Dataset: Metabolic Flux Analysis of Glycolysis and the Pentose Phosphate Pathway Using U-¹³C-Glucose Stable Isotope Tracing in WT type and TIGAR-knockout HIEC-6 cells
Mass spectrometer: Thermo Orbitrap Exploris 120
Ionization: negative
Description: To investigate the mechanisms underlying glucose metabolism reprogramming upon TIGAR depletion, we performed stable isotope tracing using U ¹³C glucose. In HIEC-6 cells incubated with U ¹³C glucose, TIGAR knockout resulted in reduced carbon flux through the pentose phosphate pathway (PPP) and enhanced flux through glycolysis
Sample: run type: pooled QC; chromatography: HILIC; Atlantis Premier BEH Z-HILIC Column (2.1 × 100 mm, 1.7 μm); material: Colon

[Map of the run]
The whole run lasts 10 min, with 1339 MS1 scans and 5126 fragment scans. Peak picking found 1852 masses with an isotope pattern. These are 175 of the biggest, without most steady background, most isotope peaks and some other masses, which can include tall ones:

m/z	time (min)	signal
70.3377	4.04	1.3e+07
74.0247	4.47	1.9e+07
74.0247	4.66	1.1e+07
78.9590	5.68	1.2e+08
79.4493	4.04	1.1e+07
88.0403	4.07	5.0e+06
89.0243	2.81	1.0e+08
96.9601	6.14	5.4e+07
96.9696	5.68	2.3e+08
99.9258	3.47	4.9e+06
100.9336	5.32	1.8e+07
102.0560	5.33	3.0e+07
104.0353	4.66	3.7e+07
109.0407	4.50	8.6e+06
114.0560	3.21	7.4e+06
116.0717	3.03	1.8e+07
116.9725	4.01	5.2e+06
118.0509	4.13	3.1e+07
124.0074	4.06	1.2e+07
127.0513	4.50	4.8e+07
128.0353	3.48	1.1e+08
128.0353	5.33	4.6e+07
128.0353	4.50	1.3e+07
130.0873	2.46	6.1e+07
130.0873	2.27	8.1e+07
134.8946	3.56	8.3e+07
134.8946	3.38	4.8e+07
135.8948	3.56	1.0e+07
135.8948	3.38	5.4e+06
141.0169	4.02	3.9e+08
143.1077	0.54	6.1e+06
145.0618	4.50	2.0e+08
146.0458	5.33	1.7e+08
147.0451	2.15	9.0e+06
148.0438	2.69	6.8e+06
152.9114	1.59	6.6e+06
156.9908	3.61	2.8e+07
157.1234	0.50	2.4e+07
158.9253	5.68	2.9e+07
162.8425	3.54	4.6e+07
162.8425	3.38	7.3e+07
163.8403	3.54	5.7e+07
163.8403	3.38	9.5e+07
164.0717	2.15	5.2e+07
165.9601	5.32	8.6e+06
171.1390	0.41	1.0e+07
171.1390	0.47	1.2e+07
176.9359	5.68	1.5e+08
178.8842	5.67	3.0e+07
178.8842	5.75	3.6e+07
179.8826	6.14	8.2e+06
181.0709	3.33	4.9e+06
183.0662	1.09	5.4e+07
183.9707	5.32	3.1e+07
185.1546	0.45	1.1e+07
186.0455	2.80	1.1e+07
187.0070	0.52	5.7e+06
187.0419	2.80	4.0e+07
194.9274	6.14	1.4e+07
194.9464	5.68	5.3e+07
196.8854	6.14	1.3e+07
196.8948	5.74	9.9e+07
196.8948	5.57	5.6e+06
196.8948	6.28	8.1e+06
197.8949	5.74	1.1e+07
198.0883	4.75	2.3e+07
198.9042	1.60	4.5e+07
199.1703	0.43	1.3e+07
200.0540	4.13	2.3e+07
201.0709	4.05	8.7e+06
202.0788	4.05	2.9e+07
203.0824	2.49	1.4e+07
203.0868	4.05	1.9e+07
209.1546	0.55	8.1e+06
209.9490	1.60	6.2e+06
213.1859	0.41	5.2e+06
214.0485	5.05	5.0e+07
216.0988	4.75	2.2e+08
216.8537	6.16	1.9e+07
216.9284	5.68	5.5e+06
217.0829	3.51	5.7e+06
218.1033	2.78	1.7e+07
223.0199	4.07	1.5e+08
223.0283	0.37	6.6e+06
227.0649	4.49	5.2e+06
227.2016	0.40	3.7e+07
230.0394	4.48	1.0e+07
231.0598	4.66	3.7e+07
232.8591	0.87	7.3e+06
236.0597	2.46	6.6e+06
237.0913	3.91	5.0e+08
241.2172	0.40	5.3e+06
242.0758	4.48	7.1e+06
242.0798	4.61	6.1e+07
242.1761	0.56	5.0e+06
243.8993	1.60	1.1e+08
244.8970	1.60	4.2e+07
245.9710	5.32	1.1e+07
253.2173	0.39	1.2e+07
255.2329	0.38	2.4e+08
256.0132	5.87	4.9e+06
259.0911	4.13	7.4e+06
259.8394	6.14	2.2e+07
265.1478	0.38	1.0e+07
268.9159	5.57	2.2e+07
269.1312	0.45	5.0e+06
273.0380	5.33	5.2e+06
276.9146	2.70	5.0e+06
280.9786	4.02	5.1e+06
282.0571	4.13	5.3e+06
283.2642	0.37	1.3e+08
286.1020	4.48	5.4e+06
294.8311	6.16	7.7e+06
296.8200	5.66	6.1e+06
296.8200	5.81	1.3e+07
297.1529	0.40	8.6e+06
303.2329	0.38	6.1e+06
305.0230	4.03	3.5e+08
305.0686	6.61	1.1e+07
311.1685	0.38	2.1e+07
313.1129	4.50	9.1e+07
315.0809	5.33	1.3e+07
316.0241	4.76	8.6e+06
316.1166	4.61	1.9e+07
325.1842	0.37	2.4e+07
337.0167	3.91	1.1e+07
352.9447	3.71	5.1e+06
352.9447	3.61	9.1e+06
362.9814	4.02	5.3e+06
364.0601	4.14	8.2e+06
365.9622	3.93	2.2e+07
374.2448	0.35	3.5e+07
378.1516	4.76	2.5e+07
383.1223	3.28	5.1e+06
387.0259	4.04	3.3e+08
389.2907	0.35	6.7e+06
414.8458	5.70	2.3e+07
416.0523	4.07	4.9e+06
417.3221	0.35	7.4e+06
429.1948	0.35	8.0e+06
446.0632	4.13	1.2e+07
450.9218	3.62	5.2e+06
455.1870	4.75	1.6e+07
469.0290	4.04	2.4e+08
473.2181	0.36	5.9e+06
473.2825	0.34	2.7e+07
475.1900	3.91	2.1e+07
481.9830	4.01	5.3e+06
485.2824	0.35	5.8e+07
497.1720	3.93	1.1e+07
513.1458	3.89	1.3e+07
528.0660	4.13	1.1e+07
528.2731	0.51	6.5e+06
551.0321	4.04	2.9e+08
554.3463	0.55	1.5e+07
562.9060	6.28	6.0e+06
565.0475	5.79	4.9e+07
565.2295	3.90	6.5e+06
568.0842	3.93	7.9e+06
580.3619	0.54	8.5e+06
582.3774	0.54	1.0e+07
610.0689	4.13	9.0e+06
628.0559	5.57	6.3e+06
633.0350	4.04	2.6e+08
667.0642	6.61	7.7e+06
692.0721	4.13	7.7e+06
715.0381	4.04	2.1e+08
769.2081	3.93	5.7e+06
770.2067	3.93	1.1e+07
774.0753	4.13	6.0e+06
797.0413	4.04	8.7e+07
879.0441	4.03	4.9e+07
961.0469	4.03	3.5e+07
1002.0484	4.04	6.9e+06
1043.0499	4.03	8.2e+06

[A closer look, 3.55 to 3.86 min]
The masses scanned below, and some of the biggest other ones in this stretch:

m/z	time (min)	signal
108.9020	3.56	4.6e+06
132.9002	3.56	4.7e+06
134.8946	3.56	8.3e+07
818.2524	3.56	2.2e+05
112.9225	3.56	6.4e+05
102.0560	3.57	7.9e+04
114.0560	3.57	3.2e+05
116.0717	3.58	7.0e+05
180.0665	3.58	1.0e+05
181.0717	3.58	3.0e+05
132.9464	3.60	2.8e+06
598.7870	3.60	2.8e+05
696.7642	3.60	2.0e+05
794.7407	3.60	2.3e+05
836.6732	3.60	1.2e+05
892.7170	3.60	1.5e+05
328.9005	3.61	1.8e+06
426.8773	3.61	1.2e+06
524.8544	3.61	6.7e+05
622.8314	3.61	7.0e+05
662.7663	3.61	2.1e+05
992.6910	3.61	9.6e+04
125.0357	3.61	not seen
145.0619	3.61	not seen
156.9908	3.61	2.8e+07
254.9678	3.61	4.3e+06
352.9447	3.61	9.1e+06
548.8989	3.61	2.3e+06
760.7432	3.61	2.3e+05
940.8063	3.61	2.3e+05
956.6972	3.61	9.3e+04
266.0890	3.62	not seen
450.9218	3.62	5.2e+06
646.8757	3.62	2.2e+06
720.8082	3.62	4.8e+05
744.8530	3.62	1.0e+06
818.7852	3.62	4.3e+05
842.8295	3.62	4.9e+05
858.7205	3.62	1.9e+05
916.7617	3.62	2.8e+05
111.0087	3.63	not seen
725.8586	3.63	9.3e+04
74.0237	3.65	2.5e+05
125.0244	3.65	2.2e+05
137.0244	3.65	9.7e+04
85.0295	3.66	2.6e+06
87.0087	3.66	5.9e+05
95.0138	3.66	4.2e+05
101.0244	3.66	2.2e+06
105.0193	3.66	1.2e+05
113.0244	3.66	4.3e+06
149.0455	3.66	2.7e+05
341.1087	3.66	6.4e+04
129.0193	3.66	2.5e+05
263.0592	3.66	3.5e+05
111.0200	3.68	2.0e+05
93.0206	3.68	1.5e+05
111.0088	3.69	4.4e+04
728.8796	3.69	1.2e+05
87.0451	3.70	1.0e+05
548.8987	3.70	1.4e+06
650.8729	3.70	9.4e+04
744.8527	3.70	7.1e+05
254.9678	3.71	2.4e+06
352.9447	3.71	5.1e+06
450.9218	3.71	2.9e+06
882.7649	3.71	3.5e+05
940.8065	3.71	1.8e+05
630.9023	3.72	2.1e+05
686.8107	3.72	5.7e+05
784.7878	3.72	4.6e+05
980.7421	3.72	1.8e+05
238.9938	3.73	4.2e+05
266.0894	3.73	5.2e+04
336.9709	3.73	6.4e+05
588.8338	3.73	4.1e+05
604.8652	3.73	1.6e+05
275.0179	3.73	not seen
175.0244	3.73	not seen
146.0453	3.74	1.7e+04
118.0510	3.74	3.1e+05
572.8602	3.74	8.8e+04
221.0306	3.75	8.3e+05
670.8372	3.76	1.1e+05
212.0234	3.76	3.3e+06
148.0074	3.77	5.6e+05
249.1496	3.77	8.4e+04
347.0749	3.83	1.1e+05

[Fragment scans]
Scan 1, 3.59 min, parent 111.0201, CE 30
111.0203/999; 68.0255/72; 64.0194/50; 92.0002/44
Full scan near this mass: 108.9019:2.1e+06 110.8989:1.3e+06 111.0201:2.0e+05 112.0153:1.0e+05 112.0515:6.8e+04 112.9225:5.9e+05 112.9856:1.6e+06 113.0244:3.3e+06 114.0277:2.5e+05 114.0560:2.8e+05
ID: Best ion formula, uncertain: C4H3N2O2-. This scan alone may not settle the call. The spectrum may be mixed.

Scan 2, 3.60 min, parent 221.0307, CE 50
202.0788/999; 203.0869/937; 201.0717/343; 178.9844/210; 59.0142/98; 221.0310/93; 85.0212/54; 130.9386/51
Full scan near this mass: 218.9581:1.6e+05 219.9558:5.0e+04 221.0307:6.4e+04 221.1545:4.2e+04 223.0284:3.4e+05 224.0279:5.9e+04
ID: Precursor loses C3H6 to 178.9844. Fragments with one fitting formula: 59.0142 C2H3O2-.

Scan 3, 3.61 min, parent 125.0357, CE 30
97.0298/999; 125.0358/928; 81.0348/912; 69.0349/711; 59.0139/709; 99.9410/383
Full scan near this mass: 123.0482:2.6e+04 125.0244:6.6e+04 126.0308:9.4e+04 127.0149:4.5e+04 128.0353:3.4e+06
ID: C5H5N2O2-; most likely C5H6N2O2 as [M-H]-. No structure assigned.

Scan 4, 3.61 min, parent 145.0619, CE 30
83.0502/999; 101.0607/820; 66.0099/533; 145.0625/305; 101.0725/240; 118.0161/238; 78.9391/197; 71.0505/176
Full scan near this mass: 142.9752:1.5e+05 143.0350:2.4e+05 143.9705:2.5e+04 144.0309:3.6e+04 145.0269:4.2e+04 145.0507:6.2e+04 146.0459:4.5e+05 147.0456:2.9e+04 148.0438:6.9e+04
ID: C5H9N2O3-; most likely C5H10N2O3 as [M-H]-. No structure assigned.

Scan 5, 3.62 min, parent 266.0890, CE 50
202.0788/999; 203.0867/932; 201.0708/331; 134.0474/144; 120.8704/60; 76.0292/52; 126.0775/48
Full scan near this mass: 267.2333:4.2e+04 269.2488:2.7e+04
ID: Best ion formula, uncertain: C10H12N5O4-. Some main peaks are unassigned, so the spectrum may be mixed.

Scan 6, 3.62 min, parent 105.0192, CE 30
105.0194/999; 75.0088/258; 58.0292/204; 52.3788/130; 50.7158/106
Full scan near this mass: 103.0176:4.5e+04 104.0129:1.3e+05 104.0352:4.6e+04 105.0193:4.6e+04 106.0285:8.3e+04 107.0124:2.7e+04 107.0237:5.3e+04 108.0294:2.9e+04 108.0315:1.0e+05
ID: Ion formula C3H5O4-; adduct and structure open. This scan alone may not settle the call.

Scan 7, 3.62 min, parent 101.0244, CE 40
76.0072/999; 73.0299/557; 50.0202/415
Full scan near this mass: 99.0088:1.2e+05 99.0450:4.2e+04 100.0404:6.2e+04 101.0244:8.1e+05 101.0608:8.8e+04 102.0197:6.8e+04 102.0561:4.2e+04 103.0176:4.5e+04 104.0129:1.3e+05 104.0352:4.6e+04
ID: Best ion formula, uncertain: C4H5O3-. May be an in-source fragment. Some main peaks are unassigned, so the spectrum may be mixed.

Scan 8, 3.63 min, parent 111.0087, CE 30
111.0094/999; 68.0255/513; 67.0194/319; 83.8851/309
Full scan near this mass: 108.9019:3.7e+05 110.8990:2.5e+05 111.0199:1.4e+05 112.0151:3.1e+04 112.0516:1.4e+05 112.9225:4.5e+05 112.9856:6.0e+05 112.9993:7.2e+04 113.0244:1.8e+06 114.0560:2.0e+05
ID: C5H3O3-; most likely C5H4O3 as [M-H]-. No structure assigned.

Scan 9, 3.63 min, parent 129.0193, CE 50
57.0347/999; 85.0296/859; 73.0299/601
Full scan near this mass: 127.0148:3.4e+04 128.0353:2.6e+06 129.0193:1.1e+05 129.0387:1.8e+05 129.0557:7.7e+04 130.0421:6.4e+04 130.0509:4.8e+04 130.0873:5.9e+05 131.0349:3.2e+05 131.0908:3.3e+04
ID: Ion formula C5H5O4-; adduct and structure open.
Peak formulas, by exact mass: 85.0296 C4H5O2- (CO2 lost); 73.0299 C3H5O2- (C2O2 lost); 57.0347 C3H5O- (C2O3 lost)

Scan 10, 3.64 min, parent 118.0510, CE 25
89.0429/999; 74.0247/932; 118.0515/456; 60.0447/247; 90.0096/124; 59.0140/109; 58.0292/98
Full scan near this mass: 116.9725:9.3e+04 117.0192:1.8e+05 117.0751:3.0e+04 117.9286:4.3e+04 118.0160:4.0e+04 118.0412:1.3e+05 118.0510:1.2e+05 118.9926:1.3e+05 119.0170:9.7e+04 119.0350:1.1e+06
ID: Fragments with one fitting formula: 74.0247 C2H4NO2-, 59.0140 C2H3O2-. The spectrum may be mixed.

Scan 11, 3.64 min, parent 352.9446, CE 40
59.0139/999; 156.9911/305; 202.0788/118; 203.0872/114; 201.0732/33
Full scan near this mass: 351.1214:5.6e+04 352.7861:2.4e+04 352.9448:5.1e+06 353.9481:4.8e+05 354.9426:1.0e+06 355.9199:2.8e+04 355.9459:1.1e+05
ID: Reads as salt cluster ion (C6H12O10PK2-).

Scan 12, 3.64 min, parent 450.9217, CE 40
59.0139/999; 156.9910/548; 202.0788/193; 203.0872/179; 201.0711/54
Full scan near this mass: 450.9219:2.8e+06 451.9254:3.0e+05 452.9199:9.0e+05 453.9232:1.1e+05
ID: Candidate ion formulas, none certain: C10H8ClO16S- 0.09. Fragments with one fitting formula: 59.0139 C2H3O2-.

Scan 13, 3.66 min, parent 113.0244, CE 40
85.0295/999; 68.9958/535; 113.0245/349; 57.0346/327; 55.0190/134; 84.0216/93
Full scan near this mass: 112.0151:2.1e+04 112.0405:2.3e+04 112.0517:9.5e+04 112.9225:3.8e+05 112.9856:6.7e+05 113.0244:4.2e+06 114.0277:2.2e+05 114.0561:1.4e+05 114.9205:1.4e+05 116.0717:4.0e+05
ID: C5H5O3-; most likely C5H6O3 as [M-H]-. No structure assigned.
Candidates for C5H6O3 [M-H]-, with the chance of each: CC1=C(O)C(=O)CO1, p=37%; 2-hydroxypent-2-enedial, O=CCC=C(O)C=O, p=12%; 2-hydroxy-5-methylfuran-3-one, CC1=CC(=O)C(O)O1, p=4%; other, p=47%
Peak formulas, by exact mass: 113.0245 C5H5O3- (precursor); 85.0295 C4H5O2- (CO lost); 57.0346 C3H5O- (C2O2 lost); 55.0190 C3H3O- (C2H2O2 lost)

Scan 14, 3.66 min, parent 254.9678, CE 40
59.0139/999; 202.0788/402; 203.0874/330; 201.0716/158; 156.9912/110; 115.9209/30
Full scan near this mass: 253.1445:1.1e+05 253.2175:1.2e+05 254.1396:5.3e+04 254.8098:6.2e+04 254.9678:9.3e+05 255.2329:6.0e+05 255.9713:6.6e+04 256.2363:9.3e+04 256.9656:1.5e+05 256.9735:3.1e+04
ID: Reads as salt cluster ion (C4H9O8PK-).

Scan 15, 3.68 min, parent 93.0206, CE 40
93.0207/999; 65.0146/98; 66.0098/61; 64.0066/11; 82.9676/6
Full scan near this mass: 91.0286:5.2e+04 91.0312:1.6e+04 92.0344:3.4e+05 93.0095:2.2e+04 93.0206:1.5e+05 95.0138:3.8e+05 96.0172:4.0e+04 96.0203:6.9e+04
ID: C3HN4-; most likely C3H2N4 as [M-H]-. No structure assigned.

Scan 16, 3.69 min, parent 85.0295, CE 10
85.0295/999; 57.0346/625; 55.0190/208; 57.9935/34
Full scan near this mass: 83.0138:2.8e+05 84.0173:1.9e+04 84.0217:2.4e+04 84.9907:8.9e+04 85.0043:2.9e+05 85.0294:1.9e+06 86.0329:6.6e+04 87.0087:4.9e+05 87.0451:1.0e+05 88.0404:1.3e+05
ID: Comes out with scan 13, which has this ion among its fragments, so it may be a piece broken off in the ion source. From this scan alone: C4H5O2-; most likely C4H6O2 as [M-H]-. No structure assigned.
Candidates for C4H6O2 [M-H]-, with the chance of each: Methacrylic acid, C=C(C)C(=O)O, p=33%; Crotonic acid, CC=CC(=O)O, p=14%; other, p=53%
Peak formulas, by exact mass: 85.0295 C4H5O2- (precursor); 57.0346 C3H5O- (CO lost); 55.0190 C3H3O- (CH2O lost)

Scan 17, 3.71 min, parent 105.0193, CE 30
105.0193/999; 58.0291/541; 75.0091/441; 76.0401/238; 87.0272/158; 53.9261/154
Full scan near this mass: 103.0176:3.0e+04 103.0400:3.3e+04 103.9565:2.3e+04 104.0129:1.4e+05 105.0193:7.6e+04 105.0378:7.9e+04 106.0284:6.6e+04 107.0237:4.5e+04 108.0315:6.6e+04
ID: Ion formula C3H5O4-; adduct and structure open. The spectrum may be mixed.

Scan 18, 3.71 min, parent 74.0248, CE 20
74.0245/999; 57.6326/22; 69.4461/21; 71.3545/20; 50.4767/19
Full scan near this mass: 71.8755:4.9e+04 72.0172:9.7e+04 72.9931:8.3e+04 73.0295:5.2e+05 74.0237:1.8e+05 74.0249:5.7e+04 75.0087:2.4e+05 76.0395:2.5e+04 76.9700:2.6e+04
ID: Ion formula C2H4NO2-; adduct and structure open. May be an in-source fragment.

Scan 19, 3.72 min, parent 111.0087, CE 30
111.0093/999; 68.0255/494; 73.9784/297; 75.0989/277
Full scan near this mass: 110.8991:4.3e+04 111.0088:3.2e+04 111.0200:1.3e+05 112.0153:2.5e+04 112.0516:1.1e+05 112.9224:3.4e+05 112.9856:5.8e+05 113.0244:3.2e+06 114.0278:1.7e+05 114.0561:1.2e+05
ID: Best ion formula, uncertain: C5H3O3-. The spectrum may be mixed.

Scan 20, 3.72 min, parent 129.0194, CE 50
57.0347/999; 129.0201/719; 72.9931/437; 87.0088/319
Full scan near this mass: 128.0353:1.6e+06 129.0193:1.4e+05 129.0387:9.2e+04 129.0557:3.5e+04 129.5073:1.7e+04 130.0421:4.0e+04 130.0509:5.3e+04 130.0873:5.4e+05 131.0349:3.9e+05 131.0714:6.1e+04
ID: Ion formula C5H5O4-; adduct and structure open.
Peak formulas, by exact mass: 129.0201 C5H5O4- (precursor); 87.0088 C3H3O3- (C2H2O lost); 72.9931 C2HO3- (C3H4O lost); 57.0347 C3H5O- (C2O3 lost)

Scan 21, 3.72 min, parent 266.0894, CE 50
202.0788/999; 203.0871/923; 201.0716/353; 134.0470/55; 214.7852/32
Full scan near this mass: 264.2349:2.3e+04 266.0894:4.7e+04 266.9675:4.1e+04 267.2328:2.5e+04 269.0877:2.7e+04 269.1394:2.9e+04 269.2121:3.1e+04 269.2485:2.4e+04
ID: Best ion formula, uncertain: C10H12N5O4-. Some main peaks are unassigned, so the spectrum may be mixed.

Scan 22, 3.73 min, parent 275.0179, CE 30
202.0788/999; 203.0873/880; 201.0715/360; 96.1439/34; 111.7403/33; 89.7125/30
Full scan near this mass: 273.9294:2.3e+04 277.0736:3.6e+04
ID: Ion formula C6H12O10P-; adduct and structure open. Some main peaks are unassigned, so the spectrum may be mixed.

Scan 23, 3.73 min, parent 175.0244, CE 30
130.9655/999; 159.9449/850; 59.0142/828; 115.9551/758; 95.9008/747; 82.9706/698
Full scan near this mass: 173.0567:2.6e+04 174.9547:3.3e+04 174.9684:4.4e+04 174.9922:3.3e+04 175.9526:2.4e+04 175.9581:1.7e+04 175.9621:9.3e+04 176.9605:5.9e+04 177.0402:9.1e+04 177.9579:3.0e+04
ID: Likely inorganic or metal-containing ion.

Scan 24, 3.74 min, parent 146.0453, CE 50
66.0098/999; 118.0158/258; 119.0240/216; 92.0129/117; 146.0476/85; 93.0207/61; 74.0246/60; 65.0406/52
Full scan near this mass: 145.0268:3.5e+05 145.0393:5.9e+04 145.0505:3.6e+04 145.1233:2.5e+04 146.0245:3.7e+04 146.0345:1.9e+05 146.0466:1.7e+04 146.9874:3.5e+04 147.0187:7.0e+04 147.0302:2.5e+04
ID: Ion formula C5H8NO4-; adduct and structure open. The spectrum may be mixed.

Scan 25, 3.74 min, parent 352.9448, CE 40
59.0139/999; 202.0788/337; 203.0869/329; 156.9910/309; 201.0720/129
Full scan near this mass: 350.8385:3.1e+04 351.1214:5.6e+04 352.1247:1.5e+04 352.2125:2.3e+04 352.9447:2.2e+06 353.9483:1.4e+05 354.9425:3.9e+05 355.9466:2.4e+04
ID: Reads as salt cluster ion (C6H12O10PK2-).

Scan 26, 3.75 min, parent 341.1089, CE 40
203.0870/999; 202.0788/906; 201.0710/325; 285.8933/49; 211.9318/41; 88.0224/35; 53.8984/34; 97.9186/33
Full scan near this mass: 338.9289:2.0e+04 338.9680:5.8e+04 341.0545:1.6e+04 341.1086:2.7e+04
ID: Candidate ion formulas, none certain: C15H22N2O3PS- 0.12.

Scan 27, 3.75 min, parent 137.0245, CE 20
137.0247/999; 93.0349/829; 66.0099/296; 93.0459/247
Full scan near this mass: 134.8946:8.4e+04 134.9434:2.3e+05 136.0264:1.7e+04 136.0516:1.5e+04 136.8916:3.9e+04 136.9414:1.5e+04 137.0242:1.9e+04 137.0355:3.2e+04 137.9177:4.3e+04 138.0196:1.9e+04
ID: C7H5O3-; most likely C7H6O3 as [M-H]-. No structure assigned.
Candidates for C7H6O3 [M-H]-, with the chance of each: 3-hydroxybenzoic acid, O=C(O)c1cccc(O)c1, p=16%; Salicylic acid, O=C(O)c1ccccc1O, p=15%; 4-Hydroxybenzoic acid, O=C(O)c1ccc(O)cc1, p=13%; other, p=56%
Peak formulas, by exact mass: 137.0247 C7H5O3- (precursor); 93.0349 C6H5O- (CO2 lost)

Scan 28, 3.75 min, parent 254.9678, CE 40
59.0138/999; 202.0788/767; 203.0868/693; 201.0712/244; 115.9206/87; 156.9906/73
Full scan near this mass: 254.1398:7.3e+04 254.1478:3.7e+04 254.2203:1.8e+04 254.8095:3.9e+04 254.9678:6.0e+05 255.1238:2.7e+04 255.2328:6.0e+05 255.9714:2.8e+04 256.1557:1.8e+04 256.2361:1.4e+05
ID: Reads as salt cluster ion (C4H9O8PK-). The spectrum may be mixed.

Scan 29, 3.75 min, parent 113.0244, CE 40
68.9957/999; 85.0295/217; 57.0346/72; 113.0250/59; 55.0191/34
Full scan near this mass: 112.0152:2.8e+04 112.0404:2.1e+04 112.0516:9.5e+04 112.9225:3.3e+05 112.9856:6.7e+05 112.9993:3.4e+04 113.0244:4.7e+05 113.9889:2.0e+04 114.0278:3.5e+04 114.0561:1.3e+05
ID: C5H5O3-; most likely C5H6O3 as [M-H]-. No structure assigned. Some main peaks are unassigned, so the spectrum may be mixed. The spectrum may be mixed.

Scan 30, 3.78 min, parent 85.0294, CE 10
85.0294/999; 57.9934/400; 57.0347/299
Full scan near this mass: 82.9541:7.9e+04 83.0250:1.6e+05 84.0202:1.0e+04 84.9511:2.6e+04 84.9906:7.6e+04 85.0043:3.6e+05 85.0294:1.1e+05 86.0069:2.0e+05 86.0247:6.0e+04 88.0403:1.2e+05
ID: Appears at about the same time as scan 13, whose fragments include this mass, so it may be a piece formed before the scan. Going by this scan only: Ion formula C4H5O2-; adduct and structure open. May be an in-source fragment. The spectrum may be mixed.

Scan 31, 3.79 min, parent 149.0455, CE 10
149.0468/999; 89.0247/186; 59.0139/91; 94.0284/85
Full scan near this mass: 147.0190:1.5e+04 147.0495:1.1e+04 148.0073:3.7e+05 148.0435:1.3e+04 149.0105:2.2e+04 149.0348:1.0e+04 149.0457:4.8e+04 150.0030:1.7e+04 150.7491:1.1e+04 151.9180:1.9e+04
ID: Best ion formula, uncertain: C5H9O5-.
Peak formulas, by exact mass: 149.0468 C5H9O5- (precursor); 89.0247 C3H5O3- (C2H4O2 lost); 59.0139 C2H3O2- (C3H6O3 lost)

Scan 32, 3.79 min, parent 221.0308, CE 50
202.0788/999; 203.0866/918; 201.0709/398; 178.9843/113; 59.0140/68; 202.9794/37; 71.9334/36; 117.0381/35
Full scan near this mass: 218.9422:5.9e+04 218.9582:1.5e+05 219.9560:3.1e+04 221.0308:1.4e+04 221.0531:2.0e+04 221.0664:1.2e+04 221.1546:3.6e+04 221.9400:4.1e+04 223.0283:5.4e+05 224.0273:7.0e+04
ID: Fragments with one fitting formula: 59.0140 C2H3O2-. The spectrum may be mixed.

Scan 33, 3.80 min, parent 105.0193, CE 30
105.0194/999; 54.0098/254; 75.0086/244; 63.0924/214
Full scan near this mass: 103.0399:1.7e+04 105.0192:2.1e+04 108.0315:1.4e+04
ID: Ion formula C3H5O4-; adduct and structure open.

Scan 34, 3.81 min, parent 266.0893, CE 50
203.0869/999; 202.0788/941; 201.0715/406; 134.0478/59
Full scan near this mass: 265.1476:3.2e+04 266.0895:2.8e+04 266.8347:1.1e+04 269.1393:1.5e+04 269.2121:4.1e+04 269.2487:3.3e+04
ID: Best ion formula, uncertain: C10H12N5O4-. Some main peaks are unassigned, so the spectrum may be mixed.

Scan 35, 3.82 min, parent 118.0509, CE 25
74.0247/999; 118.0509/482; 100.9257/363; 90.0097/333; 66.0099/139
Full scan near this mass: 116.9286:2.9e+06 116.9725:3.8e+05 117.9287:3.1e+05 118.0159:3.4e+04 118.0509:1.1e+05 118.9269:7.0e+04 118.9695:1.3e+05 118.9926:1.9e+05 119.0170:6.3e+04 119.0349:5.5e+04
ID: Ion formula C4H8NO3-; adduct and structure open. Class: Carboxylic acids and derivatives.
Peak formulas, by exact mass: 118.0509 C4H8NO3- (precursor); 74.0247 C2H4NO2- (C2H4O lost)

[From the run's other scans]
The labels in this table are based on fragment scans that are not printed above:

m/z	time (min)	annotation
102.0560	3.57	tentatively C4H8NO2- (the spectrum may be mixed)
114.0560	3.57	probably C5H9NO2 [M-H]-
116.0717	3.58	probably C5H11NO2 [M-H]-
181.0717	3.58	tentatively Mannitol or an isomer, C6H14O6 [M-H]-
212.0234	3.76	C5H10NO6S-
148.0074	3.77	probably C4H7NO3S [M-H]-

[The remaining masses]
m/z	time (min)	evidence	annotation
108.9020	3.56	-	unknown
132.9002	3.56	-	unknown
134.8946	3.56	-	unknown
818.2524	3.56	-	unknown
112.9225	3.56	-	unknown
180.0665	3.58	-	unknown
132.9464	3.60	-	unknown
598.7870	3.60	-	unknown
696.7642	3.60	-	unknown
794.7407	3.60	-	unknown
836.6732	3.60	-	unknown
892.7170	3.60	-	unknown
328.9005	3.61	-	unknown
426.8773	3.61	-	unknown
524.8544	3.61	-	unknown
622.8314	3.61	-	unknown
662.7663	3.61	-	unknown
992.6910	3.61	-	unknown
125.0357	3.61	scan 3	probably C5H6N2O2 [M-H]- (not in the survey scan, so doubtful)
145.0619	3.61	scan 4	probably C5H10N2O3 [M-H]- (not in the survey scan, so doubtful)
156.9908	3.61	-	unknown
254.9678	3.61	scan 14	probably a salt cluster ion
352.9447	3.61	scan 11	probably a salt cluster ion
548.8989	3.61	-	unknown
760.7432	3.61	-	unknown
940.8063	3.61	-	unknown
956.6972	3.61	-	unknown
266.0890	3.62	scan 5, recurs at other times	tentatively C10H12N5O4- (the spectrum may be mixed) (not in the survey scan, so doubtful) (perhaps background, or a peak's tail)
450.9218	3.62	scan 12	unknown
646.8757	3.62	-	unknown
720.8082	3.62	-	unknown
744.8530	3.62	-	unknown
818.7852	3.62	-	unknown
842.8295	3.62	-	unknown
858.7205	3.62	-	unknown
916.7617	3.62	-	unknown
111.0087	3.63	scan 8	probably C5H4O3 [M-H]- (not in the survey scan, so doubtful)
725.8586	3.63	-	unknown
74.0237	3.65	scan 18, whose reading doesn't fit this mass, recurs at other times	unknown (perhaps background, or a peak's tail)
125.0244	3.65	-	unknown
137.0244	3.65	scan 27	probably C7H6O3 [M-H]-
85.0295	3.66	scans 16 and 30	probably C4H6O2 [M-H]-
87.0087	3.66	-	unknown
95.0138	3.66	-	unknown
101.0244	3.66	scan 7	tentatively C4H5O3- (the spectrum may be mixed)
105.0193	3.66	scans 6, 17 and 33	probably C3H5O4-
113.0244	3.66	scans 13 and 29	probably C5H6O3 [M-H]-
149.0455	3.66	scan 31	tentatively C5H9O5-
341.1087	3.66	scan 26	unknown
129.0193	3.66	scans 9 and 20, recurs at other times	C5H5O4- (perhaps background, or a peak's tail)
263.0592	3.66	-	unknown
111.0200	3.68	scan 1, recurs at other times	tentatively C4H3N2O2- (the spectrum may be mixed) (perhaps background, or a peak's tail)
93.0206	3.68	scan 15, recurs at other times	probably C3H2N4 [M-H]- (perhaps background, or a peak's tail)
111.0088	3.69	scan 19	tentatively C5H3O3- (the spectrum may be mixed)
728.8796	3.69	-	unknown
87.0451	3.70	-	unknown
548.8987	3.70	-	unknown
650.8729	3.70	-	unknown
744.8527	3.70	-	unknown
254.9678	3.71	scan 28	probably a salt cluster ion
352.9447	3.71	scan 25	probably a salt cluster ion
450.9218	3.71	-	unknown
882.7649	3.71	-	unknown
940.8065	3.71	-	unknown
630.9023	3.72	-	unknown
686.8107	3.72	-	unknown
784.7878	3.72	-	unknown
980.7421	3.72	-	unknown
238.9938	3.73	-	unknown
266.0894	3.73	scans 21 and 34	tentatively C10H12N5O4- (the spectrum may be mixed)
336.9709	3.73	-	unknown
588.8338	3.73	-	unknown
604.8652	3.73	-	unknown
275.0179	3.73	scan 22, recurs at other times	probably C6H12O10P- (the spectrum may be mixed) (not in the survey scan, so doubtful) (perhaps background, or a peak's tail)
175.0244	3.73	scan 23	probably an inorganic or metal-containing ion (not in the survey scan, so doubtful)
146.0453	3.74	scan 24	probably C5H8NO4- (the spectrum may be mixed)
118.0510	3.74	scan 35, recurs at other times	C4H8NO3- (perhaps background, or a peak's tail)
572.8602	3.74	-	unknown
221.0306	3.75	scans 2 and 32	unknown
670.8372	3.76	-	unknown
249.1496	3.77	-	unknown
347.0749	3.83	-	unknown